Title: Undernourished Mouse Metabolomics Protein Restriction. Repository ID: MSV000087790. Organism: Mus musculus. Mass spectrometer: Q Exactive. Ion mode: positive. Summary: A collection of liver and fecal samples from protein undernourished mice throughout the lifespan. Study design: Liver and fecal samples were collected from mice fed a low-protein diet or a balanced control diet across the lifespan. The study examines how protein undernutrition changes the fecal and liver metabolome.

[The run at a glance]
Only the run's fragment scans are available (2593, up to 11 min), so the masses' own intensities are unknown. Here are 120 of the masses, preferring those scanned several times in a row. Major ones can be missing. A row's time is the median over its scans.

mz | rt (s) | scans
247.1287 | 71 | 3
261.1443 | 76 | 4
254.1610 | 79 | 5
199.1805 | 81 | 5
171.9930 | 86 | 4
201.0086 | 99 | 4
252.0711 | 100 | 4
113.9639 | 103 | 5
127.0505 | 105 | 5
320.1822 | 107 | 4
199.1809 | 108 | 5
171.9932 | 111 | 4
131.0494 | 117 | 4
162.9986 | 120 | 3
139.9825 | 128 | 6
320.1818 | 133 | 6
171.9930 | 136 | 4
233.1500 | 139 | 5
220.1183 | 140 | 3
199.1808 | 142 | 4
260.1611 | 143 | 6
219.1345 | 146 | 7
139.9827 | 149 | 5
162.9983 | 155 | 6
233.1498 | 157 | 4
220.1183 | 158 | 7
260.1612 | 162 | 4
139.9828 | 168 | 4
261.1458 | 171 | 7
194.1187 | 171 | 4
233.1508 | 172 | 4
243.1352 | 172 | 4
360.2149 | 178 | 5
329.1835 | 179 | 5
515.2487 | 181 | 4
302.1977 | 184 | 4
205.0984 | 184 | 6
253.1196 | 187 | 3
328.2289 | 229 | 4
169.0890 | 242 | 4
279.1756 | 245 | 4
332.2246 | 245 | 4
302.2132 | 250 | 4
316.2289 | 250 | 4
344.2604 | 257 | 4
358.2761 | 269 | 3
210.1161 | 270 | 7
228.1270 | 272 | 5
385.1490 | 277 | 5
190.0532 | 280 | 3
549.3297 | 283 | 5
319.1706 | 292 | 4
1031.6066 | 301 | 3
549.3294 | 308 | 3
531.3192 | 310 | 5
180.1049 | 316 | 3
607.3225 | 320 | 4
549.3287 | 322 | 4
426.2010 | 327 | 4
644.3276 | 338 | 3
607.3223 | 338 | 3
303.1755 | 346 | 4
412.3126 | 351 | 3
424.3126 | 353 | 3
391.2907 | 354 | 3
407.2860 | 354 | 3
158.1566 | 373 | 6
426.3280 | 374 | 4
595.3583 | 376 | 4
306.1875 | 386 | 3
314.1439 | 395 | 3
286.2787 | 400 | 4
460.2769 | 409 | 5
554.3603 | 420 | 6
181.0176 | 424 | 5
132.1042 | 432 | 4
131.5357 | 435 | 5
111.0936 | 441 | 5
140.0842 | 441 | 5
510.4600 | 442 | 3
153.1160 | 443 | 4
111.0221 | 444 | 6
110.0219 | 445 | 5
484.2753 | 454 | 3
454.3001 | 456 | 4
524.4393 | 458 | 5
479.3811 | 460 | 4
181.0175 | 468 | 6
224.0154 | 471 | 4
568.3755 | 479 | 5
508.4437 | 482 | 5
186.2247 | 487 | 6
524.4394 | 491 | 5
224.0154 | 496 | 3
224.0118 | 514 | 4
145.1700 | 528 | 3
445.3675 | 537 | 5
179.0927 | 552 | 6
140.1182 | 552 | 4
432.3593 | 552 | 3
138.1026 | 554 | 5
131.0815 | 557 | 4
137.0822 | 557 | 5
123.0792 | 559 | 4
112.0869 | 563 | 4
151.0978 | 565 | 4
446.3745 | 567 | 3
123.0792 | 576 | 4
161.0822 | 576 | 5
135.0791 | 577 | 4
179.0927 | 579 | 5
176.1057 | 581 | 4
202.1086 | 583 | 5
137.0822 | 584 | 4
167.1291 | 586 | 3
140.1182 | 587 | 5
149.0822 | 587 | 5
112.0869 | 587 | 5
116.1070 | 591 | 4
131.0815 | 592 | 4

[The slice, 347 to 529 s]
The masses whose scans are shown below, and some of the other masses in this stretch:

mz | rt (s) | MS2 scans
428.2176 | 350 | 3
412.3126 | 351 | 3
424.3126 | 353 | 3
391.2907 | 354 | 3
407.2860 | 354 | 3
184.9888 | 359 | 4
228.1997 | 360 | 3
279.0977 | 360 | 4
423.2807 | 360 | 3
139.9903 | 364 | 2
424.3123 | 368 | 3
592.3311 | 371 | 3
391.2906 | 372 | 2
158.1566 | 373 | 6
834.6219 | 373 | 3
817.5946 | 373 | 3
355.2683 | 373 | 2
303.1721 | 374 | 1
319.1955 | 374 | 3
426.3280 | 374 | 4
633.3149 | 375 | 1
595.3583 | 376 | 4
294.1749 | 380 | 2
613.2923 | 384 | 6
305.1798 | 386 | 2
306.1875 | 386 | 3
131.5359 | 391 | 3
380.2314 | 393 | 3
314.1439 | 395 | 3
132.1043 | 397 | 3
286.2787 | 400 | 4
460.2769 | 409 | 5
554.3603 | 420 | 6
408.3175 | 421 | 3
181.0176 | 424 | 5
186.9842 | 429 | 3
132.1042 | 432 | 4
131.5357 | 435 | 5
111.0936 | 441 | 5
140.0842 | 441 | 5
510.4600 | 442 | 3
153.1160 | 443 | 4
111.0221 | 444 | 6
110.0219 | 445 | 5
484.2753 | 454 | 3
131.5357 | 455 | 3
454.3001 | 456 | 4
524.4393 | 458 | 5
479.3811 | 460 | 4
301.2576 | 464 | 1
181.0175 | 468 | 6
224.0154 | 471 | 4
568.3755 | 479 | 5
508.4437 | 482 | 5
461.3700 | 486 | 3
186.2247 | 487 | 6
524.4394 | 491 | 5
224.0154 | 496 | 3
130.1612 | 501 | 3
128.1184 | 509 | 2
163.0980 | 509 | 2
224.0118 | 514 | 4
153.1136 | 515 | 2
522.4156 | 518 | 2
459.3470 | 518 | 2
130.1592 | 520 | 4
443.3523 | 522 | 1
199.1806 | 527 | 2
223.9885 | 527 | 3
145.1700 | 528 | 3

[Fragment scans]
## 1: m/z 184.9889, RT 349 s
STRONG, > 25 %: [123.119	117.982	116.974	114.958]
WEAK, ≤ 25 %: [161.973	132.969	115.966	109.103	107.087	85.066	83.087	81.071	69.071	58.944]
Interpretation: Reads as inorganic or metal-containing ion. This scan alone may not settle the call.

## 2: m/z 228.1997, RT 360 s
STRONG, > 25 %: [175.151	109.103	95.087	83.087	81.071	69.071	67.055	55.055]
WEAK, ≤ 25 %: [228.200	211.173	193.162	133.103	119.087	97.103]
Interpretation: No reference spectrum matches. No confident formula. Losses from the precursor: NH3 to 211.173, H2O + NH3 to 193.162.

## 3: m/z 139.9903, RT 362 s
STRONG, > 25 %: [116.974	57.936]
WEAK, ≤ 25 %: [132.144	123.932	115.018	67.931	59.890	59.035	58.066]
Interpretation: Reads as inorganic or metal-containing ion.

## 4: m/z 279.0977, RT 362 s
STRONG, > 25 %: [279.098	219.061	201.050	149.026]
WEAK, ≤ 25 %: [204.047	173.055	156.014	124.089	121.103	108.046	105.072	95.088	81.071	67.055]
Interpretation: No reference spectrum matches. No confident formula. Losses from the precursor: C6H6 to 201.050. Low-mass fragments fit 173.055 C6H9N2O4+.

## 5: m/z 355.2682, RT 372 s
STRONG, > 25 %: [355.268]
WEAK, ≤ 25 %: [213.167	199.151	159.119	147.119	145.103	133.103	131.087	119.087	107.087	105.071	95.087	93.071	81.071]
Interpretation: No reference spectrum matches. No confident formula.

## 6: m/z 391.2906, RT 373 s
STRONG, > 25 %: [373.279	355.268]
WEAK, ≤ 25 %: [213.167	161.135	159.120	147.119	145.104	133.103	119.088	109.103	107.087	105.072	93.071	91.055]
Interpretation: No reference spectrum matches. Formula candidates: C18H39N4O5+, score 0.09. Losses from the precursor: H2O to 373.279, 2 H2O to 355.268.

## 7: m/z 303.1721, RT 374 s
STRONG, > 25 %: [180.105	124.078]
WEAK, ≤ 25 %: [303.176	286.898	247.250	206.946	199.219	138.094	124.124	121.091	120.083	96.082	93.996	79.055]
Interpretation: Tentative composition C17H23N2O3+. May be an in-source fragment. Some main peaks are unassigned, so the spectrum may be mixed.

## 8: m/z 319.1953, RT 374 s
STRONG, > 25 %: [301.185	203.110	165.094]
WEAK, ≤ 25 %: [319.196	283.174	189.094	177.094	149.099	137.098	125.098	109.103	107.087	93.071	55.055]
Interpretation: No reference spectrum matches. Formula candidates: C16H31O4S+, score 0.21. Losses from the precursor: H2O to 301.185, 2 H2O to 283.174.

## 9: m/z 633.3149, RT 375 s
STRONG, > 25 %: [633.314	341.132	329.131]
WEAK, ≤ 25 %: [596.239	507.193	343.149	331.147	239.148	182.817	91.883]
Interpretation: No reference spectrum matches. Formula candidates: C30H49O14+, score 0.18.

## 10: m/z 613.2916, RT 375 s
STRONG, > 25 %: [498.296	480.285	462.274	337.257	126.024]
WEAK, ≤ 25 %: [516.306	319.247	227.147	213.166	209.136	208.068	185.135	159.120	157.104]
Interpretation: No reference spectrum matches. No confident formula.

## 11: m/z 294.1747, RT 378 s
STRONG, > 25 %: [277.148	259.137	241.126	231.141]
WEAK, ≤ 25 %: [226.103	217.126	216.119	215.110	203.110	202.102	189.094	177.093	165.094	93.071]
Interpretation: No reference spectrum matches. Formula candidates: C13H28NO4S+, score 0.15. Losses from the precursor: NH3 to 277.148, H2O + NH3 to 259.137.

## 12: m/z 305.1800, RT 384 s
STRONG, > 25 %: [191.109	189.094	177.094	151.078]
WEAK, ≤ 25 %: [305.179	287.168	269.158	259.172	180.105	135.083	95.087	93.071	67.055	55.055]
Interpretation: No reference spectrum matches. No confident formula. Losses from the precursor: H2O to 287.168, 2 H2O to 269.158.

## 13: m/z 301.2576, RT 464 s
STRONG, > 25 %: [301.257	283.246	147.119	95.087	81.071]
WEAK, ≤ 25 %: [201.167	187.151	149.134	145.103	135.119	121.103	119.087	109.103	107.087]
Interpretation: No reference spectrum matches. No confident formula. Losses from the precursor: H2O to 283.246.

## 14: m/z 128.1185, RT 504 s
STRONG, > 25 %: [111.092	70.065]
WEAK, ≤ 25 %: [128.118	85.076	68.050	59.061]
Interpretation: Composition C6H14N3+; not identified further.
Assigned peaks: 128.118 C6H14N3+ (precursor) | 111.092 C6H11N2+ (loss of NH3) | 85.076 C4H9N2+ (loss of C2H5N) | 70.065 C4H8N+ (loss of C2H6N2) | 59.061 C2H7N2+ (loss of C4H7N)
Ranked candidates for C6H13N3 [M+H]+: (2-methyl-1,4,5,6-tetrahydropyrimidin-6-yl)methanamine, CC1=NCCC(CN)N1 (0.10) | 3-(3-aminopropylamino)propanenitrile, N#CCCNCCCN (0.06) | not listed (0.84)

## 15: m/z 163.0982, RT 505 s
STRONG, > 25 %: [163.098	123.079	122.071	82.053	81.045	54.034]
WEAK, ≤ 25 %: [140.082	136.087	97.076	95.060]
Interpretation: Composition C8H11N4+; not identified further.
Assigned peaks: 163.098 C8H11N4+ (precursor) | 136.087 C7H10N3+ (loss of HCN) | 123.079 C6H9N3+• | 122.071 C6H8N3+ (loss of C2H3N) | 95.060 C5H7N2+ (loss of C3H4N2) | 81.045 C4H5N2+ (loss of C4H6N2) | 54.034 C3H4N+

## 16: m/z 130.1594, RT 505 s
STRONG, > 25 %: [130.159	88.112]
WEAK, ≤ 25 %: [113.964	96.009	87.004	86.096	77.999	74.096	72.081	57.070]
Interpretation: Composition C8H20N+; not identified further. Class: Organonitrogen compounds.
Assigned peaks: 130.159 C8H20N+ (precursor) | 88.112 C5H14N+ (loss of C3H6) | 74.096 C4H12N+ (loss of C4H8) | 57.070 C4H9+ (loss of C4H11N)

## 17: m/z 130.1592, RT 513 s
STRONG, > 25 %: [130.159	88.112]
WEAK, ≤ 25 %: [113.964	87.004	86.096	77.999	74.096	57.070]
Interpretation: Composition C8H20N+; not identified further. Class: Organonitrogen compounds. May be an in-source fragment.
Assigned peaks: 130.159 C8H20N+ (precursor) | 88.112 C5H14N+ (loss of C3H6) | 74.096 C4H12N+ (loss of C4H8) | 57.070 C4H9+ (loss of C4H11N)

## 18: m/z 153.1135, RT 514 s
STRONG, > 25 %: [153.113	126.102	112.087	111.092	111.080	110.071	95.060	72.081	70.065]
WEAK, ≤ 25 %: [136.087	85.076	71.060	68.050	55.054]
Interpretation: Composition C7H13N4+; not identified further.
Assigned peaks: 153.113 C7H13N4+ (precursor) | 136.087 C7H10N3+ (loss of NH3) | 126.102 C6H12N3+ (loss of HCN) | 112.087 C5H10N3+ (loss of C2H3N) | 111.092 C6H11N2+ (loss of CH2N2) | 110.071 C5H8N3+ (loss of C2H5N) | 95.060 C5H7N2+ (loss of C2H6N2) | 85.076 C4H9N2+ (loss of C3H4N2) | 72.081 C4H10N+ (loss of C3H3N3) | 71.060 C3H7N2+ (loss of C4H6N2) | 70.065 C4H8N+ (loss of C3H5N3) | 68.050 C4H6N+ (loss of C3H7N3) | 55.054 C4H7+ (loss of C3H6N4)

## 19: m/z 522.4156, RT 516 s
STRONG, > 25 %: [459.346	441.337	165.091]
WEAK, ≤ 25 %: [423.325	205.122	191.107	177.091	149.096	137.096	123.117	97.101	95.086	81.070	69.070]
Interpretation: Likely formula C31H52O5 ([M+NH4]+, ion C31H56NO5+). Class: Prenol lipids.
Assigned peaks: 459.346 C29H47O4+ | 441.337 C29H45O3+ | 423.325 C29H43O2+ | 205.122 C13H17O2+ | 191.107 C12H15O2+ | 177.091 C11H13O2+ | 165.091 C10H13O2+ | 149.096 C10H13O+ | 137.096 C9H13O+ | 123.117 C9H15+ | 97.101 C7H13+ | 95.086 C7H11+ | 81.070 C6H9+ | 69.070 C5H9+

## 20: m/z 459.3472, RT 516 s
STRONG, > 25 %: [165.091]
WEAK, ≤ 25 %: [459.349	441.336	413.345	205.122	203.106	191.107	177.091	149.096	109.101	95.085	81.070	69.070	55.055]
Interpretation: Composition C29H47O4+; not identified further. Class: Prenol lipids.
Assigned peaks: 459.349 C29H47O4+ (precursor) | 441.336 C29H45O3+ (loss of H2O) | 205.122 C13H17O2+ | 203.106 C13H15O2+ | 191.107 C12H15O2+ | 177.091 C11H13O2+ | 165.091 C10H13O2+ | 149.096 C10H13O+ | 109.101 C8H13+ | 95.085 C7H11+ | 81.070 C6H9+ | 69.070 C5H9+ | 55.055 C4H7+

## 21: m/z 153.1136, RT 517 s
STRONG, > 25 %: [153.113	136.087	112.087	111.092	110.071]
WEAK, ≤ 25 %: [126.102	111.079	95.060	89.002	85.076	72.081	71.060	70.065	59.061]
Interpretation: Composition C7H13N4+; not identified further.
Assigned peaks: 153.113 C7H13N4+ (precursor) | 136.087 C7H10N3+ (loss of NH3) | 126.102 C6H12N3+ (loss of HCN) | 112.087 C5H10N3+ (loss of C2H3N) | 111.092 C6H11N2+ (loss of CH2N2) | 110.071 C5H8N3+ (loss of C2H5N) | 95.060 C5H7N2+ (loss of C2H6N2) | 85.076 C4H9N2+ (loss of C3H4N2) | 72.081 C4H10N+ (loss of C3H3N3) | 71.060 C3H7N2+ (loss of C4H6N2) | 70.065 C4H8N+ (loss of C3H5N3) | 59.061 C2H7N2+ (loss of C5H6N2)

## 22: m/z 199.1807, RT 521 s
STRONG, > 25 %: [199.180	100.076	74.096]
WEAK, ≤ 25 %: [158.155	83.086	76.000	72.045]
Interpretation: Likely formula C11H22N2O ([M+H]+, ion C11H23N2O+). Class: Organic carbonic acids and derivatives.
Assigned peaks: 199.180 C11H23N2O+ (precursor) | 158.155 C9H20NO+ (loss of C2H3N) | 100.076 C5H10NO+ (loss of C6H13N) | 83.086 C6H11+ | 74.096 C4H12N+ | 72.045 C3H6NO+
Ranked candidates for C11H22N2O [M+H]+: 3-cyclohexyl-1,1-diethylurea, CCN(CC)C(=O)NC1CCCCC1 (0.20) | not listed (0.80)

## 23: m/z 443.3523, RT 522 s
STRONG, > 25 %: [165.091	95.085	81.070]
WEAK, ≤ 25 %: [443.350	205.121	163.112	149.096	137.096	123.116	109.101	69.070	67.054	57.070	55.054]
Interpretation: Composition C29H47O3+; not identified further. Class: Prenol lipids.
Assigned peaks: 443.350 C29H47O3+ (precursor) | 205.121 C13H17O2+ | 165.091 C10H13O2+ | 163.112 C11H15O+ | 149.096 C10H13O+ | 137.096 C9H13O+ | 123.116 C9H15+ | 109.101 C8H13+ | 95.085 C7H11+ | 81.070 C6H9+ | 69.070 C5H9+ | 67.054 C5H7+ | 57.070 C4H9+ | 55.054 C4H7+

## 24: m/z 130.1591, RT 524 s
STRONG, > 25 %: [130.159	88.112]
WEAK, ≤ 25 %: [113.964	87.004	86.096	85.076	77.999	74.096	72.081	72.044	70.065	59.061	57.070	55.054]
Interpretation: Composition C8H20N+; not identified further. Class: Organonitrogen compounds.
Assigned peaks: 130.159 C8H20N+ (precursor) | 88.112 C5H14N+ (loss of C3H6) | 74.096 C4H12N+ (loss of C4H8) | 72.081 C4H10N+ (loss of C4H10) | 57.070 C4H9+ (loss of C4H11N)

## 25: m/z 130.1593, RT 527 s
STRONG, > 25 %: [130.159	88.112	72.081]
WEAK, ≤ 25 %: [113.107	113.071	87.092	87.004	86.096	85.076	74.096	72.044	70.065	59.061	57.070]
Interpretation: Composition C8H20N+; not identified further. Class: Organonitrogen compounds.
Assigned peaks: 130.159 C8H20N+ (precursor) | 88.112 C5H14N+ (loss of C3H6) | 86.096 C5H12N+ (loss of C3H8) | 74.096 C4H12N+ (loss of C4H8) | 72.081 C4H10N+ (loss of C4H10) | 57.070 C4H9+ (loss of C4H11N)

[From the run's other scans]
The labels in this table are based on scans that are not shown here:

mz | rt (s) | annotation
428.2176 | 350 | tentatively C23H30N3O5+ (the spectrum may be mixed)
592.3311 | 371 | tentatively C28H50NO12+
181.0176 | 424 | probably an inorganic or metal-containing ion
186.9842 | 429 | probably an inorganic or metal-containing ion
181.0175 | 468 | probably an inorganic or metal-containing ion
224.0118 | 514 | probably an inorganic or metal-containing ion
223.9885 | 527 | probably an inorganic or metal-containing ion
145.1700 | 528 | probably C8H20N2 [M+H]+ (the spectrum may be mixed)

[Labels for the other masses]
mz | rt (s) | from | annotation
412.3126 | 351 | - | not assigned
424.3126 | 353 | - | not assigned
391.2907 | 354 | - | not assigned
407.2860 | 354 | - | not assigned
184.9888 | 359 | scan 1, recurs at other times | probably an inorganic or metal-containing ion (perhaps background, or a peak's tail)
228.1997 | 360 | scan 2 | not assigned
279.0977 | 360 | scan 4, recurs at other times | not assigned (perhaps background, or a peak's tail)
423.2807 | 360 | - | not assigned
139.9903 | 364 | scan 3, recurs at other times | probably an inorganic or metal-containing ion (perhaps background, or a peak's tail)
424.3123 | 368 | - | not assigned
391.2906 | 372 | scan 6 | not assigned
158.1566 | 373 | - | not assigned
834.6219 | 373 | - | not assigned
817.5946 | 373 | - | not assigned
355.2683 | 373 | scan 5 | not assigned
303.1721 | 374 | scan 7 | tentatively C17H23N2O3+ (the spectrum may be mixed)
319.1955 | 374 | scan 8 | not assigned
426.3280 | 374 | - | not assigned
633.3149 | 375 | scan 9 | not assigned
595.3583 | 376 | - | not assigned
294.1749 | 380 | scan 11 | not assigned
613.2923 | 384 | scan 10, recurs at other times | not assigned (perhaps background, or a peak's tail)
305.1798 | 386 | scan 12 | not assigned
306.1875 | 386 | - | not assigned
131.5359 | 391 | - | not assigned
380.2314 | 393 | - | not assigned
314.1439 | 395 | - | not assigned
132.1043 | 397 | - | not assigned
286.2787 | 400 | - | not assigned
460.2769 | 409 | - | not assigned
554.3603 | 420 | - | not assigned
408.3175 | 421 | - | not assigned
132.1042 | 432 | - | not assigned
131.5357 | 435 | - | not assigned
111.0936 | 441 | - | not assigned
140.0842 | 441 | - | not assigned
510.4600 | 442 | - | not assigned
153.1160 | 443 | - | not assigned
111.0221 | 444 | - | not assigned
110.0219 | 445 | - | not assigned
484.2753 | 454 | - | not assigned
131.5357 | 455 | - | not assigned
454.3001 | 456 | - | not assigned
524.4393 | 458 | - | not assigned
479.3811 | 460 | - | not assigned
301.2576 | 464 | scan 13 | not assigned
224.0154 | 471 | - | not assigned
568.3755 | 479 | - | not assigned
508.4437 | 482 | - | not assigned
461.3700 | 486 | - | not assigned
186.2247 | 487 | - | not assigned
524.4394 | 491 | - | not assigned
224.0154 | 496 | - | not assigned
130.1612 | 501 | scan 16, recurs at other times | C8H20N+ (perhaps background, or a peak's tail)
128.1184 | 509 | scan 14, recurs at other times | C6H14N3+ (perhaps background, or a peak's tail)
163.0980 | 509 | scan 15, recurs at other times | C8H11N4+ (perhaps background, or a peak's tail)
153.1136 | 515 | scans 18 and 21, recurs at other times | C7H13N4+ (perhaps background, or a peak's tail)
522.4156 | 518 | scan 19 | probably C31H52O5 [M+NH4]+
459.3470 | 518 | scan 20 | C29H47O4+
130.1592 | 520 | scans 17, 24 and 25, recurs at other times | C8H20N+ (perhaps background, or a peak's tail)
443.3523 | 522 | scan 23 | C29H47O3+
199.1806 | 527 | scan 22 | probably C11H22N2O [M+H]+